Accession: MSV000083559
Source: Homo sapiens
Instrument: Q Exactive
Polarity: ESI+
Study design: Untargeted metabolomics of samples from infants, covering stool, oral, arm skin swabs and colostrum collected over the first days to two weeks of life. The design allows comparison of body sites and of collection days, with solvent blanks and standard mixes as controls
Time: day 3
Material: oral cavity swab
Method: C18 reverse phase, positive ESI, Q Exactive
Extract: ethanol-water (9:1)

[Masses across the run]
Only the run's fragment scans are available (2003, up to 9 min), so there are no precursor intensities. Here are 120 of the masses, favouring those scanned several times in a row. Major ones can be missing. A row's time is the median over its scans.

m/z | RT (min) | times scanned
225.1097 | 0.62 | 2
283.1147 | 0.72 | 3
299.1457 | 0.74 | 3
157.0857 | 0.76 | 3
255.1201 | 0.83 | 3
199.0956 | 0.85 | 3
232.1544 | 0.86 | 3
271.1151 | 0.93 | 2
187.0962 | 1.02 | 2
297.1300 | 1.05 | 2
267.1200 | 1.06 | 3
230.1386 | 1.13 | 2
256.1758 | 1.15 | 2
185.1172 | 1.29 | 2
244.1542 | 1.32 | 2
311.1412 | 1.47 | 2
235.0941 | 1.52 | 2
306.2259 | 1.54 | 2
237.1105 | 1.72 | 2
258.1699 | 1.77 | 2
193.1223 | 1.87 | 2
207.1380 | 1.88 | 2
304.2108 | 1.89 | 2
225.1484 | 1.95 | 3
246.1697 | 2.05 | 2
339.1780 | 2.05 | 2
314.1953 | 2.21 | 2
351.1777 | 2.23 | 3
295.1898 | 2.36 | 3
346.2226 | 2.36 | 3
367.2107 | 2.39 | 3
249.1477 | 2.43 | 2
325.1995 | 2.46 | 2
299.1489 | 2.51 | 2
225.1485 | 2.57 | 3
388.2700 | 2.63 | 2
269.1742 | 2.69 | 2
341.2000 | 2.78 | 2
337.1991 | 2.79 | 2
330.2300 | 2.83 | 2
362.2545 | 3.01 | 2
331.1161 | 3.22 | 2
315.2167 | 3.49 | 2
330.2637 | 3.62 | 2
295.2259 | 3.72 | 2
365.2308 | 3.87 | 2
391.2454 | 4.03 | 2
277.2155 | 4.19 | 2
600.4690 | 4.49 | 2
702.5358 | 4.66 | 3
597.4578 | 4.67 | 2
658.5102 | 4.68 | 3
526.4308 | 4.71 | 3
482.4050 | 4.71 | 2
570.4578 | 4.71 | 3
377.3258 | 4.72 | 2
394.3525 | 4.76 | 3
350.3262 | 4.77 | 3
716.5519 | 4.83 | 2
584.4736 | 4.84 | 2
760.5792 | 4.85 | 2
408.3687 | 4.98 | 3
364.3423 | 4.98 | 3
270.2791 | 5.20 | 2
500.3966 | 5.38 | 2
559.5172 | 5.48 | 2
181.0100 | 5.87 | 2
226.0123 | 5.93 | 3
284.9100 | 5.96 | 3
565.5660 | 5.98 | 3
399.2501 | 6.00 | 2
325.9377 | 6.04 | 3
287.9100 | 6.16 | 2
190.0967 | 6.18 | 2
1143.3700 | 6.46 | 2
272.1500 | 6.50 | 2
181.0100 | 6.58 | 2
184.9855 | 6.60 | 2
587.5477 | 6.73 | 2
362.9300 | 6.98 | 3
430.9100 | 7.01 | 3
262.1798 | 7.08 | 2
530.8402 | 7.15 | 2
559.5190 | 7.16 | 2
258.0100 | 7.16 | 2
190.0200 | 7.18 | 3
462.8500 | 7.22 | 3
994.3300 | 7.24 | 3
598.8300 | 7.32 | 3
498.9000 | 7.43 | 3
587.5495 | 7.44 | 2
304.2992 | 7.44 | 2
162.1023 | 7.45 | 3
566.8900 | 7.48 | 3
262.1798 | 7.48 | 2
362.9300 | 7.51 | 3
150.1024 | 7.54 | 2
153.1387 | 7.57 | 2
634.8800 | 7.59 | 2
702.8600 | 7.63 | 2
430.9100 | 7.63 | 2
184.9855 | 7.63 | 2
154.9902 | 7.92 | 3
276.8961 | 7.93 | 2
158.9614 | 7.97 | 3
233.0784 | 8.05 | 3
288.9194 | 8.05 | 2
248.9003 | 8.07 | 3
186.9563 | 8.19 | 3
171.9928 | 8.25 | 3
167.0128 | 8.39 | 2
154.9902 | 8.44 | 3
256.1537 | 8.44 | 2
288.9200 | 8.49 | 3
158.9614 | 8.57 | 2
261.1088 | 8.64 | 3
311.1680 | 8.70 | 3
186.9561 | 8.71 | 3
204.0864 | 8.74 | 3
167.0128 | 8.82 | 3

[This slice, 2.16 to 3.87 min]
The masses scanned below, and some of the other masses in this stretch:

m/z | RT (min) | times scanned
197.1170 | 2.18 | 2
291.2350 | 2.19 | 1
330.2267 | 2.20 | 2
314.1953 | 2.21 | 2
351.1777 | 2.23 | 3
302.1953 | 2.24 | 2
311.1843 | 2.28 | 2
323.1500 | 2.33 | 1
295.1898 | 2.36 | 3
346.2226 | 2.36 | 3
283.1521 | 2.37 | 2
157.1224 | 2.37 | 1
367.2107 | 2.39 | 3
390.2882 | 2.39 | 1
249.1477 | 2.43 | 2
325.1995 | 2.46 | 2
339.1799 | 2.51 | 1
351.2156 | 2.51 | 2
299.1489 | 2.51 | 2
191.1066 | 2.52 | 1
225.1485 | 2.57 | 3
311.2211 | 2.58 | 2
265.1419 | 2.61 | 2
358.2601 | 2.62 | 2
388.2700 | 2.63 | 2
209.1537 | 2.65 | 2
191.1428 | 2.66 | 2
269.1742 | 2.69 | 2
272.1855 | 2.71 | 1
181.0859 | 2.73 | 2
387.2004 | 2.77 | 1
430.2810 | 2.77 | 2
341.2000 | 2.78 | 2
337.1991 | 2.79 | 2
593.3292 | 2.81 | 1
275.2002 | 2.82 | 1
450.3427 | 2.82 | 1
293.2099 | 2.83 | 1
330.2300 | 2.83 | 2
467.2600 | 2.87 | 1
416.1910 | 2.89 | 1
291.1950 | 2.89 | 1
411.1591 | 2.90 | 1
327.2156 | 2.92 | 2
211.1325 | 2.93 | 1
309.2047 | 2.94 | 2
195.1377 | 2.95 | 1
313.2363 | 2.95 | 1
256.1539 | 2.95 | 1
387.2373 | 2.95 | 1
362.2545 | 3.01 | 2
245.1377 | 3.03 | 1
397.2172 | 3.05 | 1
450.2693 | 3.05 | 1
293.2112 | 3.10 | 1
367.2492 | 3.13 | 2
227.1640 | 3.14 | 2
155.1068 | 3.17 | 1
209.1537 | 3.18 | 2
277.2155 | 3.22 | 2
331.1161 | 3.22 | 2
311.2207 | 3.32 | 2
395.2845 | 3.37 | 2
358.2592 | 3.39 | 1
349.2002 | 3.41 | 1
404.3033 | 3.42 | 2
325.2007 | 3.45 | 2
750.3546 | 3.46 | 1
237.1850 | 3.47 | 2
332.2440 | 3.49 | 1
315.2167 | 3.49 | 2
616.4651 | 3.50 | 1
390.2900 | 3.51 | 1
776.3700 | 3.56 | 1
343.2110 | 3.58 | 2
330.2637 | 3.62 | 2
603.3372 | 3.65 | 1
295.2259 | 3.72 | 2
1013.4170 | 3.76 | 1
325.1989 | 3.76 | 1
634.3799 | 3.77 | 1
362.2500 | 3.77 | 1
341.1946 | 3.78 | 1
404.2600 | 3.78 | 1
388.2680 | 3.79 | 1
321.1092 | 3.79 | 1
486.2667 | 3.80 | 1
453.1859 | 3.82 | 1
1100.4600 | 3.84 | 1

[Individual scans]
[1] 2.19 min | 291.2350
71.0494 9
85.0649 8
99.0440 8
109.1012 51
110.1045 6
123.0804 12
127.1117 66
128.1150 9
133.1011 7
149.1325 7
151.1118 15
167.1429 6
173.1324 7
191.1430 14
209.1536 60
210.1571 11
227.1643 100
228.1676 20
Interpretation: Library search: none. No confident formula. Fragments with one fitting formula: 71.0494 C4H7O+.

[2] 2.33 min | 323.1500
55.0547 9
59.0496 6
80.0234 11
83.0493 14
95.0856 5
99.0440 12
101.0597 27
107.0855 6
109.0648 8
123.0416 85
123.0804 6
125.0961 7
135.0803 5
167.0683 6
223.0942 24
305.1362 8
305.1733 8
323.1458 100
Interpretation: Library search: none. No confident formula. Fragments with one fitting formula: 107.0855 C8H11+, 95.0856 C7H11+, 80.0234 C3H2N3+, 59.0496 C3H7O+, 55.0547 C4H7+.

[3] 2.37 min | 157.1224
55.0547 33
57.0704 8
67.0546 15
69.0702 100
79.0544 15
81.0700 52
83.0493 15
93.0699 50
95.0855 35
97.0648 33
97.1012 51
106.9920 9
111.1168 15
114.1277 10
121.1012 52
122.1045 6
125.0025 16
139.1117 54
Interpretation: Tentatively Delta-nonalactone, CCCCC1CCCC(=O)O1 or a related isomer (C9H16O2, [M+H]+). Confidence 0.50. Likely class: Lactones.
Chance of each structure for C9H16O2 [M+H]+: 0.21 Delta-nonalactone, CCCCC1CCCC(=O)O1 | 0.14 -Nonanolactone, CCCCCC1CCC(=O)O1 | 0.05 3-Methyl-4-octanolide, CCCCC1OC(=O)CC1C | 0.03 4-Hydroxynonenal, CCCCCC(O)C=CC=O | 0.57 other
Assigned peaks: 55.0547 = C4H7+ | 57.0704 = C4H9+ | 67.0546 = C5H7+ (C4H10O2 lost) | 69.0702 = C5H9+ (C4H8O2 lost) | 79.0544 = C6H7+ | 81.0700 = C6H9+ (C3H8O2 lost) | 83.0493 = C5H7O+ (C4H10O lost) | 93.0699 = C7H9+ | 95.0855 = C7H11+ (C2H6O2 lost) | 97.0648 = C6H9O+ (C3H8O lost) | 97.1012 = C7H13+ (C2H4O2 lost) | 111.1168 = C8H15+ (CH2O2 lost) | 121.1012 = C9H13+ (2 H2O lost) | 139.1117 = C9H15O+ (H2O lost)

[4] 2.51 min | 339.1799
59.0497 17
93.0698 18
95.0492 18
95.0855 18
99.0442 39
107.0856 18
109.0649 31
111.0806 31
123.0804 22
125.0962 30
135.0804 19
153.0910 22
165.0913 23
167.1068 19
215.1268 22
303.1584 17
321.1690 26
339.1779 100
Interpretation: Ion formula C18H27O6+; adduct and structure open. A better scan would help confirm this. Confidence 0.97.
Assigned peaks: 59.0497 = C3H7O+ | 93.0698 = C7H9+ | 95.0492 = C6H7O+ | 95.0855 = C7H11+ | 99.0442 = C5H7O2+ | 107.0856 = C8H11+ | 109.0649 = C7H9O+ | 111.0806 = C7H11O+ | 123.0804 = C8H11O+ | 125.0962 = C8H13O+ | 135.0804 = C9H11O+ | 153.0910 = C9H13O2+ | 165.0913 = C10H13O2+ | 167.1068 = C10H15O2+ | 215.1268 = C11H19O4+ | 303.1584 = C18H23O4+ (2 H2O lost) | 321.1690 = C18H25O5+ (H2O lost) | 339.1779 = C18H27O6+ precursor

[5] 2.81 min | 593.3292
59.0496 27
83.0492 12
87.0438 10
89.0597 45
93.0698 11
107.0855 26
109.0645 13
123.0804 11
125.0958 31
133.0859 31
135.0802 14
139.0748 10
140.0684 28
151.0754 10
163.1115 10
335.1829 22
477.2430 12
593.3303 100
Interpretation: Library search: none. Ranked ion formulas (unconfirmed): C30H50NaO10+ 0.11. Fragments with one fitting formula: 107.0855 C8H11+, 93.0698 C7H9+, 89.0597 C4H9O2+, 87.0438 C4H7O2+, 59.0496 C3H7O+. Commonly read as 89.0597 (polyethylene glycol unit), though other structures fit.

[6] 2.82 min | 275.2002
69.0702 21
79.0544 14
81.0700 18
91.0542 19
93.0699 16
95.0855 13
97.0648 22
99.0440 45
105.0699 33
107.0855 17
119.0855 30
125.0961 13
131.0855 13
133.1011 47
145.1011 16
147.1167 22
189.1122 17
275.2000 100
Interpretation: Ion formula C18H27O2+; adduct and structure open. Confidence 1.00. Likely class: Fatty Acyls.
Assigned peaks: 69.0702 = C5H9+ | 79.0544 = C6H7+ | 81.0700 = C6H9+ | 91.0542 = C7H7+ | 93.0699 = C7H9+ | 95.0855 = C7H11+ | 97.0648 = C6H9O+ | 99.0440 = C5H7O2+ | 105.0699 = C8H9+ | 107.0855 = C8H11+ | 119.0855 = C9H11+ | 125.0961 = C8H13O+ | 131.0855 = C10H11+ | 133.1011 = C10H13+ | 145.1011 = C11H13+ | 147.1167 = C11H15+ | 275.2000 = C18H27O2+ precursor

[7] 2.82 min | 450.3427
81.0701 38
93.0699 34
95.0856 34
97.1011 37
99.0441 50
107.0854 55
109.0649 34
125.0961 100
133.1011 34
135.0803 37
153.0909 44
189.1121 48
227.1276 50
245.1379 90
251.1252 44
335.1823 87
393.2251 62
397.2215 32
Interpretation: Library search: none. No confident formula. Fragments with one fitting formula: 133.1011 C10H13+, 107.0854 C8H11+, 97.1011 C7H13+, 95.0856 C7H11+, 93.0699 C7H9+, 81.0701 C6H9+.

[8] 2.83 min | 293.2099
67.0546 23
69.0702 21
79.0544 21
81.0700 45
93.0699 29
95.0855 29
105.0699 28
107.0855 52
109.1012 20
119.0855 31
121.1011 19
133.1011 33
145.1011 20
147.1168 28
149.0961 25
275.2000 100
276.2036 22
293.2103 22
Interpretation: Ion formula C18H29O3+; adduct and structure open. Confidence 1.00. Likely class: Fatty Acyls.
Assigned peaks: 67.0546 = C5H7+ | 69.0702 = C5H9+ | 79.0544 = C6H7+ | 81.0700 = C6H9+ | 93.0699 = C7H9+ | 95.0855 = C7H11+ | 105.0699 = C8H9+ | 107.0855 = C8H11+ | 109.1012 = C8H13+ | 119.0855 = C9H11+ | 121.1011 = C9H13+ | 133.1011 = C10H13+ | 145.1011 = C11H13+ | 147.1168 = C11H15+ | 149.0961 = C10H13O+ | 275.2000 = C18H27O2+ (H2O lost) | 293.2103 = C18H29O3+ precursor

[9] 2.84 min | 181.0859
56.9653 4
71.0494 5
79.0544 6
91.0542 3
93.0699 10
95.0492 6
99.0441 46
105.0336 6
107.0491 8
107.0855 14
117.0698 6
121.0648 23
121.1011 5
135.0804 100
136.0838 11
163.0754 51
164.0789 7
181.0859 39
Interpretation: Level 3: related to the [M+H]+ ion of Phloroglucinol, Oc1cc(O)cc(O)c1, with +C4H6 (+54.0470 Da). Likely C10H12O3, observed as [M+H]+. The scaffold is a hypothesis.
Assigned peaks: 71.0494 = C4H7O+ | 99.0441 = C5H7O2+ (C5H6O lost) | 107.0855 = C8H11+ (C2H2O3 lost) | 121.0648 = C8H9O+ (C2H4O2 lost) | 135.0804 = C9H11O+ (CH2O2 lost) | 163.0754 = C10H11O2+ (H2O lost) | 181.0859 = C10H13O3+ precursor

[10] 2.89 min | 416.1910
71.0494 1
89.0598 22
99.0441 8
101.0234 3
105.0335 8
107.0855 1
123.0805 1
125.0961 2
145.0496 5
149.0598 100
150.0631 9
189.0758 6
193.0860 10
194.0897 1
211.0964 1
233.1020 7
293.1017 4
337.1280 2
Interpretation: C19H30NO9+; most likely C19H26O9 as [M+NH4]+. No structure assigned. Confidence 0.99. Likely class: Benzene and substituted derivatives.
Chance of each structure for C19H26O9 [M+NH4]+: 0.21 O=C(CCC(=O)OCCOCCOC(=O)c1ccccc1)OCCOCCO (in silico) | 0.79 other
Assigned peaks: 89.0598 = C4H9O2+ | 99.0441 = C5H7O2+ | 105.0335 = C7H5O+ | 145.0496 = C6H9O4+ | 149.0598 = C9H9O2+ | 189.0758 = C8H13O5+ | 193.0860 = C11H13O3+ | 233.1020 = C10H17O6+

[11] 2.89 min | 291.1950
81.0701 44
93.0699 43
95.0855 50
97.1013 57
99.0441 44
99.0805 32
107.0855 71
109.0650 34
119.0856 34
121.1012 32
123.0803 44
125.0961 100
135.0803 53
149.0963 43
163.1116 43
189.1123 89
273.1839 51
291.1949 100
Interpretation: Ion formula C18H27O3+; adduct and structure open. Confidence 1.00.
Assigned peaks: 81.0701 = C6H9+ | 93.0699 = C7H9+ | 95.0855 = C7H11+ | 97.1013 = C7H13+ | 99.0441 = C5H7O2+ | 99.0805 = C6H11O+ | 107.0855 = C8H11+ | 109.0650 = C7H9O+ | 119.0856 = C9H11+ | 121.1012 = C9H13+ | 123.0803 = C8H11O+ | 125.0961 = C8H13O+ | 135.0803 = C9H11O+ | 149.0963 = C10H13O+ | 163.1116 = C11H15O+ | 273.1839 = C18H25O2+ (H2O lost) | 291.1949 = C18H27O3+ precursor

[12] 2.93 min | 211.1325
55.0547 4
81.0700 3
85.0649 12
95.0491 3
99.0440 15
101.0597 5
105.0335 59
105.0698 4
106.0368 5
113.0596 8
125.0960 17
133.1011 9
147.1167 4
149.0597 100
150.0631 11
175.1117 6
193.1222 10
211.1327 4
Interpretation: Ion formula C12H19O3+; adduct and structure open. Confidence 1.00.
Assigned peaks: 85.0649 = C5H9O+ | 99.0440 = C5H7O2+ | 101.0597 = C5H9O2+ | 105.0335 = C7H5O+ | 113.0596 = C6H9O2+ (C6H10O lost) | 125.0960 = C8H13O+ (C4H6O2 lost) | 133.1011 = C10H13+ (C2H6O3 lost) | 147.1167 = C11H15+ (CH2O2 + H2O lost) | 149.0597 = C9H9O2+ | 175.1117 = C12H15O+ (2 H2O lost) | 193.1222 = C12H17O2+ (H2O lost) | 211.1327 = C12H19O3+ precursor

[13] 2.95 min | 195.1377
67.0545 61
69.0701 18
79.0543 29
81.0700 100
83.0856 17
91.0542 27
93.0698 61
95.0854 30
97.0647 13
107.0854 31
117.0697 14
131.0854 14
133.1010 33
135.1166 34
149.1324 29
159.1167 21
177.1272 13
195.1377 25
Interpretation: Ion formula C12H19O2+; adduct and structure open. Confidence 1.00.
Assigned peaks: 67.0545 = C5H7+ | 69.0701 = C5H9+ | 79.0543 = C6H7+ | 81.0700 = C6H9+ | 83.0856 = C6H11+ | 91.0542 = C7H7+ | 93.0698 = C7H9+ | 95.0854 = C7H11+ | 97.0647 = C6H9O+ (C6H10O lost) | 107.0854 = C8H11+ (C4H8O2 lost) | 117.0697 = C9H9+ | 131.0854 = C10H11+ | 133.1010 = C10H13+ (C2H6O2 lost) | 135.1166 = C10H15+ (C2H4O2 lost) | 149.1324 = C11H17+ (CH2O2 lost) | 159.1167 = C12H15+ (2 H2O lost) | 177.1272 = C12H17O+ (H2O lost) | 195.1377 = C12H19O2+ precursor

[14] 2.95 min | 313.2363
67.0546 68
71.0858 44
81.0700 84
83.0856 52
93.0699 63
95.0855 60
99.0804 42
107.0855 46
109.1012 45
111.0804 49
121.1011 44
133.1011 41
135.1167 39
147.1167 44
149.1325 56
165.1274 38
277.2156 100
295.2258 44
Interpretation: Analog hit: FA 18:2;O3 | [M+H-H2O]+ | delta +2.0157 | +H2. That gives C18H33O4+. Most simply two more hydrogens (a reduced form), position undetermined. The scaffold is a hypothesis.
Assigned peaks: 67.0546 = C5H7+ | 71.0858 = C5H11+ | 81.0700 = C6H9+ | 83.0856 = C6H11+ | 93.0699 = C7H9+ | 95.0855 = C7H11+ | 99.0804 = C6H11O+ | 107.0855 = C8H11+ | 109.1012 = C8H13+ | 111.0804 = C7H11O+ | 121.1011 = C9H13+ | 133.1011 = C10H13+ | 135.1167 = C10H15+ | 147.1167 = C11H15+ | 149.1325 = C11H17+ | 165.1274 = C11H17O+ | 277.2156 = C18H29O2+ (2 H2O lost) | 295.2258 = C18H31O3+ (H2O lost)

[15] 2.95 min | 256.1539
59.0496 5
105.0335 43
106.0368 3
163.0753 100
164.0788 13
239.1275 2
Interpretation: C13H22NO4+; most likely C13H18O4 as [M+NH4]+. No structure assigned. Confidence 0.98. Likely class: Benzene and substituted derivatives.
Chance of each structure for C13H18O4 [M+NH4]+: 0.13 1-(2-hydroxypropoxy)propan-2-yl benzoate, CC(O)COCC(C)OC(=O)c1ccccc1 | 0.10 1-(1-hydroxypropan-2-yloxy)propan-2-yl benzoate, CC(CO)OCC(C)OC(=O)c1ccccc1 | 0.04 2-(2-hydroxypropoxy)propyl benzoate, CC(O)COC(C)COC(=O)c1ccccc1 | 0.03 2-(1-hydroxypropan-2-yloxy)propyl benzoate, CC(CO)OC(C)COC(=O)c1ccccc1 | 0.70 other
Assigned peaks: 59.0496 = C3H7O+ | 105.0335 = C7H5O+ | 163.0753 = C10H11O2+

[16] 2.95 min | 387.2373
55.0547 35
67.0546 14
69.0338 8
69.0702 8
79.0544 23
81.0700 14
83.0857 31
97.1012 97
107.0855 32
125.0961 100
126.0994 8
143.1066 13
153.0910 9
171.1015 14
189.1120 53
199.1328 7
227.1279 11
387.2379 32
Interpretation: Ion formula C20H35O7+; adduct and structure open. Confidence 1.00.
Assigned peaks: 55.0547 = C4H7+ | 67.0546 = C5H7+ | 69.0338 = C4H5O+ | 69.0702 = C5H9+ | 79.0544 = C6H7+ | 81.0700 = C6H9+ | 83.0857 = C6H11+ | 97.1012 = C7H13+ | 107.0855 = C8H11+ | 125.0961 = C8H13O+ | 143.1066 = C8H15O2+ | 153.0910 = C9H13O2+ | 171.1015 = C9H15O3+ | 189.1120 = C9H17O4+ | 199.1328 = C11H19O3+ | 227.1279 = C12H19O4+ | 387.2379 = C20H35O7+ precursor

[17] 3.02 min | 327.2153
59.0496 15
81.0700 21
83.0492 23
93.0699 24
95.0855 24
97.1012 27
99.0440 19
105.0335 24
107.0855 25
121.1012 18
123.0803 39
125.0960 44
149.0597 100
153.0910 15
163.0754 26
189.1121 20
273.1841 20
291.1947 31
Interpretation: C18H31O5+; most likely C18H30O5 as [M+H]+. No structure assigned. Confidence 0.96.
Assigned peaks: 59.0496 = C3H7O+ | 81.0700 = C6H9+ | 83.0492 = C5H7O+ | 93.0699 = C7H9+ | 95.0855 = C7H11+ | 97.1012 = C7H13+ | 99.0440 = C5H7O2+ | 105.0335 = C7H5O+ | 107.0855 = C8H11+ | 121.1012 = C9H13+ | 123.0803 = C8H11O+ | 125.0960 = C8H13O+ | 149.0597 = C9H9O2+ | 153.0910 = C9H13O2+ | 163.0754 = C10H11O2+ | 189.1121 = C9H17O4+ | 273.1841 = C18H25O2+ (3 H2O lost) | 291.1947 = C18H27O3+ (2 H2O lost)

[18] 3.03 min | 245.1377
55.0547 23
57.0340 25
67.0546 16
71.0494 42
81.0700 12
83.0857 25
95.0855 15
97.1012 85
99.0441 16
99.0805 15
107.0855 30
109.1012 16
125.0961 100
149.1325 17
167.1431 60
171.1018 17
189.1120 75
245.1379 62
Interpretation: Ion formula C12H21O5+; adduct and structure open. Confidence 1.00.
Assigned peaks: 55.0547 = C4H7+ | 57.0340 = C3H5O+ | 67.0546 = C5H7+ | 71.0494 = C4H7O+ | 81.0700 = C6H9+ | 83.0857 = C6H11+ | 95.0855 = C7H11+ | 97.1012 = C7H13+ | 99.0441 = C5H7O2+ | 99.0805 = C6H11O+ | 107.0855 = C8H11+ | 109.1012 = C8H13+ | 125.0961 = C8H13O+ | 149.1325 = C11H17+ (CH4O5 lost) | 167.1431 = C11H19O+ (CH2O4 lost) | 171.1018 = C9H15O3+ (C3H6O2 lost) | 189.1120 = C9H17O4+ (C3H4O lost) | 245.1379 = C12H21O5+ precursor

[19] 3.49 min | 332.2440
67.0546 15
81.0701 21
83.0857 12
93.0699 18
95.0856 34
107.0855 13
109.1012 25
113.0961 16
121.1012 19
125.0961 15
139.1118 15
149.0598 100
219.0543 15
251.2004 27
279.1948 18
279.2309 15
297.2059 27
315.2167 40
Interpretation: C17H34NO5+; most likely C17H30O5 as [M+NH4]+. No structure assigned. Confidence 0.75.
Assigned peaks: 67.0546 = C5H7+ | 81.0701 = C6H9+ | 83.0857 = C6H11+ | 93.0699 = C7H9+ | 95.0856 = C7H11+ | 107.0855 = C8H11+ | 109.1012 = C8H13+ | 113.0961 = C7H13O+ | 121.1012 = C9H13+ | 125.0961 = C8H13O+ | 139.1118 = C9H15O+ | 149.0598 = C9H9O2+ | 251.2004 = C16H27O2+ | 279.1948 = C17H27O3+ (2 H2O + NH3 lost) | 297.2059 = C17H29O4+ (H2O + NH3 lost) | 315.2167 = C17H31O5+ (NH3 lost)

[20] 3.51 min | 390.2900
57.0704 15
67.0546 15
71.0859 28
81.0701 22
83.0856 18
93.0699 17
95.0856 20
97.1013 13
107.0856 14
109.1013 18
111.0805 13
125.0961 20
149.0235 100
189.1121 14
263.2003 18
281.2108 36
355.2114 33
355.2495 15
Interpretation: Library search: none. No confident formula. Fragments with one fitting formula: 109.1013 C8H13+, 107.0856 C8H11+, 97.1013 C7H13+, 95.0856 C7H11+, 93.0699 C7H9+, 83.0856 C6H11+, 81.0701 C6H9+, 71.0859 C5H11+, 67.0546 C5H7+, 57.0704 C4H9+.

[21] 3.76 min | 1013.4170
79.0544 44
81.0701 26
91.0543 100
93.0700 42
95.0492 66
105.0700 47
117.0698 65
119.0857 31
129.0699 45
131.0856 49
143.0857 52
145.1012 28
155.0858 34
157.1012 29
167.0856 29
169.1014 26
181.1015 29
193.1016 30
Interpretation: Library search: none. No confident formula. Fragments with one fitting formula: 169.1014 C13H13+, 157.1012 C12H13+, 155.0858 C12H11+, 145.1012 C11H13+, 143.0857 C11H11+, 131.0856 C10H11+, 129.0699 C10H9+, 119.0857 C9H11+, 117.0698 C9H9+, 105.0700 C8H9+, 93.0700 C7H9+, 91.0543 C7H7+, 81.0701 C6H9+, 79.0544 C6H7+. Commonly read as 91.0543 (benzyl or tropylium), though other structures fit.

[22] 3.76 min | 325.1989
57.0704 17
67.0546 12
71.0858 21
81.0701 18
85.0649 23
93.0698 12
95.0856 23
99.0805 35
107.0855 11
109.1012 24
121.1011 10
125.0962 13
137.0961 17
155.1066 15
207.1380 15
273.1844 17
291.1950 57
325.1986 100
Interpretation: C16H30NaO5+; most likely C16H30O5 as [M+Na]+. No structure assigned. Another ion of the same compound would help confirm this. Confidence 0.92.
Assigned peaks: 57.0704 = C4H9+ | 67.0546 = C5H7+ | 71.0858 = C5H11+ | 81.0701 = C6H9+ | 85.0649 = C5H9O+ | 93.0698 = C7H9+ | 95.0856 = C7H11+ | 99.0805 = C6H11O+ | 107.0855 = C8H11+ | 109.1012 = C8H13+ | 121.1011 = C9H13+ | 125.0962 = C8H13O+ | 137.0961 = C9H13O+ | 155.1066 = C9H15O2+ | 207.1380 = C13H19O2+ | 325.1986 = C16H30NaO5+ precursor

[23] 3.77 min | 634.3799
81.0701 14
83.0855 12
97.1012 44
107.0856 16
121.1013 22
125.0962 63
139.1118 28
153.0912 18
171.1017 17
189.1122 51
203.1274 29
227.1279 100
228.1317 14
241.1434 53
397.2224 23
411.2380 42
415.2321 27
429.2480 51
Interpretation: Tentative composition C31H56NO12+.
Assigned peaks: 81.0701 = C6H9+ | 83.0855 = C6H11+ | 97.1012 = C7H13+ | 107.0856 = C8H11+ | 121.1013 = C9H13+ | 125.0962 = C8H13O+ | 139.1118 = C9H15O+ | 153.0912 = C9H13O2+ | 171.1017 = C9H15O3+ | 189.1122 = C9H17O4+ | 203.1274 = C10H19O4+ | 227.1279 = C12H19O4+ | 241.1434 = C13H21O4+ | 397.2224 = C21H33O7+ | 411.2380 = C22H35O7+ | 415.2321 = C21H35O8+ | 429.2480 = C22H37O8+

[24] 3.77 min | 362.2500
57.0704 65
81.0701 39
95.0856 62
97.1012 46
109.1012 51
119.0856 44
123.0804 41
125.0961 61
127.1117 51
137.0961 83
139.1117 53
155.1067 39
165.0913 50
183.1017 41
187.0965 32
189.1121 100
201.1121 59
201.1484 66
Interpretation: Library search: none. No confident formula. Fragments with one fitting formula: 119.0856 C9H11+, 109.1012 C8H13+, 97.1012 C7H13+, 95.0856 C7H11+, 81.0701 C6H9+, 57.0704 C4H9+.

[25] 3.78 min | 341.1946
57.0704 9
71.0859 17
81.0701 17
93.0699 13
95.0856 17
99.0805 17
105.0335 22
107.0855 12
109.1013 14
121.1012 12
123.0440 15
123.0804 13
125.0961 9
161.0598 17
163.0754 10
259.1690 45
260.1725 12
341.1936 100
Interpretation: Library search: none. Ranked ion formulas (unconfirmed): C18H29O6+ 0.33. Fragments with one fitting formula: 121.1012 C9H13+, 109.1013 C8H13+, 107.0855 C8H11+, 95.0856 C7H11+, 93.0699 C7H9+, 81.0701 C6H9+, 71.0859 C5H11+, 57.0704 C4H9+.

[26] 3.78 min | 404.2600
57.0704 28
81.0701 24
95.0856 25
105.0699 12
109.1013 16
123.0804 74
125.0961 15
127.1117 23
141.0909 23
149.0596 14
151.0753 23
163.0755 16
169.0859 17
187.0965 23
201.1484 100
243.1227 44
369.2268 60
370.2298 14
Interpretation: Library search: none. No confident formula. Fragments with one fitting formula: 109.1013 C8H13+, 105.0699 C8H9+, 95.0856 C7H11+, 81.0701 C6H9+, 57.0704 C4H9+.

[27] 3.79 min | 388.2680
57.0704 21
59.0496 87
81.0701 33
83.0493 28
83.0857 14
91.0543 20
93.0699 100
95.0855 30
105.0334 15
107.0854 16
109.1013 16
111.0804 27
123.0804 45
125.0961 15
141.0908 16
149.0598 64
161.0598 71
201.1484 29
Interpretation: C20H38NO6+; most likely C20H34O6 as [M+NH4]+. No structure assigned. Confidence 0.78.
Assigned peaks: 57.0704 = C4H9+ | 59.0496 = C3H7O+ | 81.0701 = C6H9+ | 83.0493 = C5H7O+ | 83.0857 = C6H11+ | 91.0543 = C7H7+ | 93.0699 = C7H9+ | 95.0855 = C7H11+ | 105.0334 = C7H5O+ | 107.0854 = C8H11+ | 109.1013 = C8H13+ | 111.0804 = C7H11O+ | 123.0804 = C8H11O+ | 125.0961 = C8H13O+ | 141.0908 = C8H13O2+ | 149.0598 = C9H9O2+ | 161.0598 = C10H9O2+ | 201.1484 = C11H21O3+

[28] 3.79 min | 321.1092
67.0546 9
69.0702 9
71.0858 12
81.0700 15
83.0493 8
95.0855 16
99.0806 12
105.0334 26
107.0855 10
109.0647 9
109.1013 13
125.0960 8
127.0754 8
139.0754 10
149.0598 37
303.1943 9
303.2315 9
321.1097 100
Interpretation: Tentative composition C15H22KO5+. Confidence 0.81.
Assigned peaks: 67.0546 = C5H7+ | 69.0702 = C5H9+ | 71.0858 = C5H11+ | 81.0700 = C6H9+ | 83.0493 = C5H7O+ | 95.0855 = C7H11+ | 99.0806 = C6H11O+ | 105.0334 = C7H5O+ | 107.0855 = C8H11+ | 109.0647 = C7H9O+ | 109.1013 = C8H13+ | 125.0960 = C8H13O+ | 127.0754 = C7H11O2+ | 139.0754 = C8H11O2+ | 149.0598 = C9H9O2+ | 321.1097 = C15H22KO5+ precursor

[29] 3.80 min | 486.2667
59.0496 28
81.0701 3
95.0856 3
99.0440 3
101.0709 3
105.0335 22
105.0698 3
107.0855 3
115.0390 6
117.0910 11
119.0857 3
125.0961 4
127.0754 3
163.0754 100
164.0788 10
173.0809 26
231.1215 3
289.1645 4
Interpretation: Tentative composition C24H40NO9+. A better scan would help confirm this. Confidence 0.61.
Assigned peaks: 59.0496 = C3H7O+ | 105.0335 = C7H5O+ | 115.0390 = C5H7O3+ | 117.0910 = C6H13O2+ | 163.0754 = C10H11O2+ | 173.0809 = C8H13O4+ | 289.1645 = C14H25O6+

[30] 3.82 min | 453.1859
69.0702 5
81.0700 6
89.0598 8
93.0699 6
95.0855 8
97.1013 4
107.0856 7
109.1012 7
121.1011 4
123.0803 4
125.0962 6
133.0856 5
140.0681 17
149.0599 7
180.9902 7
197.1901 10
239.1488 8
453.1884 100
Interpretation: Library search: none. No confident formula. Fragments with one fitting formula: 121.1011 C9H13+, 109.1012 C8H13+, 107.0856 C8H11+, 97.1013 C7H13+, 95.0855 C7H11+, 93.0699 C7H9+, 89.0598 C4H9O2+, 81.0700 C6H9+, 69.0702 C5H9+. Commonly read as 89.0598 (polyethylene glycol unit), though other structures fit.

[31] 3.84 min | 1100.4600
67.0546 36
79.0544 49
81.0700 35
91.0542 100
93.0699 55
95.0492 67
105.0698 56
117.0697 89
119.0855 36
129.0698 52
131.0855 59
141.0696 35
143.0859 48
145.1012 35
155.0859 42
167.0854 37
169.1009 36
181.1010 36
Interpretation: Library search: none. No confident formula. Fragments with one fitting formula: 169.1009 C13H13+, 155.0859 C12H11+, 145.1012 C11H13+, 143.0859 C11H11+, 141.0696 C11H9+, 131.0855 C10H11+, 129.0698 C10H9+, 119.0855 C9H11+, 117.0697 C9H9+, 105.0698 C8H9+, 93.0699 C7H9+, 91.0542 C7H7+, 81.0700 C6H9+, 79.0544 C6H7+, 67.0546 C5H7+. Commonly read as 91.0542 (benzyl or tropylium), though other structures fit.

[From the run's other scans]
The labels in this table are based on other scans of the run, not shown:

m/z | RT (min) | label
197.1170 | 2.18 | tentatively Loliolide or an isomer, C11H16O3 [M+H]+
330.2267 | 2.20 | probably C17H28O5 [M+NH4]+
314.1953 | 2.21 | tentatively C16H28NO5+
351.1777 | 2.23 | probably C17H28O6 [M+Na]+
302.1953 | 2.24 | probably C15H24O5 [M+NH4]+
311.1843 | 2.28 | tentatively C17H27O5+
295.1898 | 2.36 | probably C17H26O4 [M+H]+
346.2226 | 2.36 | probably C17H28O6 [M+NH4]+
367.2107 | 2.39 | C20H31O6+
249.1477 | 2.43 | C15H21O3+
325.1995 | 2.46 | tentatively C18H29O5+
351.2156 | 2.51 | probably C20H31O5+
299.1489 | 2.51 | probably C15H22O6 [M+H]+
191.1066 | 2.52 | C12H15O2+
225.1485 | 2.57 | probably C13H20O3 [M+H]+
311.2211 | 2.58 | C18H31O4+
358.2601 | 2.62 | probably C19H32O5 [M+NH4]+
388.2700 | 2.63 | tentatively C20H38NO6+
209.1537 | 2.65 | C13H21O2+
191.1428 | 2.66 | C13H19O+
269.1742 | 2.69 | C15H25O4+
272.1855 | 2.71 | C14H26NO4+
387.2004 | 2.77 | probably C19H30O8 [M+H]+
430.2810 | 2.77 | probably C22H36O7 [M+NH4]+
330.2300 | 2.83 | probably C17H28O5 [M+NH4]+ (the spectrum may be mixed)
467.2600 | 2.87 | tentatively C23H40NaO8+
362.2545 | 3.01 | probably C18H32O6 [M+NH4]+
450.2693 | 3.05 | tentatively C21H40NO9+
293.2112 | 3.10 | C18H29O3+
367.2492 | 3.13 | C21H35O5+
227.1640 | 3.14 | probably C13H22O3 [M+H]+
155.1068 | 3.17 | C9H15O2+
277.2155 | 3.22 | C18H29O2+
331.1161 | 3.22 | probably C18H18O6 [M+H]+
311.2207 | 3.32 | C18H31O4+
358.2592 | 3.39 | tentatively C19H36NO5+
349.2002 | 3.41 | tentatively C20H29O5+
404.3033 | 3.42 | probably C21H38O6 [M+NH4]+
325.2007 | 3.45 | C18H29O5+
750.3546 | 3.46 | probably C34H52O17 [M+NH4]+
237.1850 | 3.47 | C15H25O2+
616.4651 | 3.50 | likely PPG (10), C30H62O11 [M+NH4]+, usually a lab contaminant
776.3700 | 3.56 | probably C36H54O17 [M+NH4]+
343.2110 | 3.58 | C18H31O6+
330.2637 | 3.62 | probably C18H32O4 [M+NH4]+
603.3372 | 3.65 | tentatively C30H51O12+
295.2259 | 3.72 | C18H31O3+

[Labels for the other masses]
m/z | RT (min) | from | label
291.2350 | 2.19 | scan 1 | unassigned
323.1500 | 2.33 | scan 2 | unassigned
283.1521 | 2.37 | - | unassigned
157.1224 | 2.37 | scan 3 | tentatively Delta-nonalactone or an isomer, C9H16O2 [M+H]+
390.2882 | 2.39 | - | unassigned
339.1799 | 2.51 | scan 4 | probably C18H27O6+
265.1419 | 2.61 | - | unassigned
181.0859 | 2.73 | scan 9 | probably C10H12O3 [M+H]+
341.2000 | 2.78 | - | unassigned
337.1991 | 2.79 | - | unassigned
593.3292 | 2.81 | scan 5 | unassigned
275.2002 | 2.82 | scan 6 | C18H27O2+
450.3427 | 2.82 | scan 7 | unassigned
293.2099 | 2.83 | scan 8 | C18H29O3+
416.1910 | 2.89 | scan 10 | probably C19H26O9 [M+NH4]+
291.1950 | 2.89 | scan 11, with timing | probably [M+H-2H2O]+ of the molecule that gives 327.2156 (C18H30O5)
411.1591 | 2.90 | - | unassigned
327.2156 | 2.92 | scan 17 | probably C18H30O5 [M+H]+
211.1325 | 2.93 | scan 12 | C12H19O3+
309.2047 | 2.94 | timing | probably [M+H-2H2O]+ of the molecule that gives 362.2545 (C18H32O6)
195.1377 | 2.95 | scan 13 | C12H19O2+
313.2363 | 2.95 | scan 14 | C18H33O4+
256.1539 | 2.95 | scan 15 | probably C13H18O4 [M+NH4]+
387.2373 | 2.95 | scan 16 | C20H35O7+
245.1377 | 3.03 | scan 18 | C12H21O5+
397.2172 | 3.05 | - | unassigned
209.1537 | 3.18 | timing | probably [M+H-H2O]+ of the molecule that gives 227.1640 (C13H22O3)
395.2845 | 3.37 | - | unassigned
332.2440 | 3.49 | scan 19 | probably C17H30O5 [M+NH4]+
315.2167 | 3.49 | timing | probably [M+H]+ of the molecule that gives 332.2440 (C17H30O5)
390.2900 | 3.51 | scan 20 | unassigned
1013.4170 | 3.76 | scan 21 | unassigned
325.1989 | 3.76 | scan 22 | probably C16H30O5 [M+Na]+
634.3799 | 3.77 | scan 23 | tentatively C31H56NO12+
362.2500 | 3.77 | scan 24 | unassigned
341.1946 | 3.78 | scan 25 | unassigned
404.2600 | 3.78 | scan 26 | unassigned
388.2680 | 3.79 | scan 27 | probably C20H34O6 [M+NH4]+
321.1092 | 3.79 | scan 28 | tentatively C15H22KO5+
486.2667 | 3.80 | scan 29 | tentatively C24H40NO9+
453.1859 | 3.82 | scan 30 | unassigned
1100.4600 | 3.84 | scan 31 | unassigned

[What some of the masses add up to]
- At 2.92 min, 2 masses probably come from one molecule, C18H30O5: 327.2156 [M+H]+ and 291.1950 [M+H-2H2O]+.
- At 3.01 min, 2 masses probably come from one molecule, C18H32O6: 362.2545 [M+NH4]+ and 309.2047 [M+H-2H2O]+.
- At 3.14 min, 2 masses probably come from one molecule, C13H22O3: 227.1640 [M+H]+ and 209.1537 [M+H-H2O]+.
- At 3.49 min, 2 masses probably come from one molecule, C17H30O5: 332.2440 [M+NH4]+ and 315.2167 [M+H]+.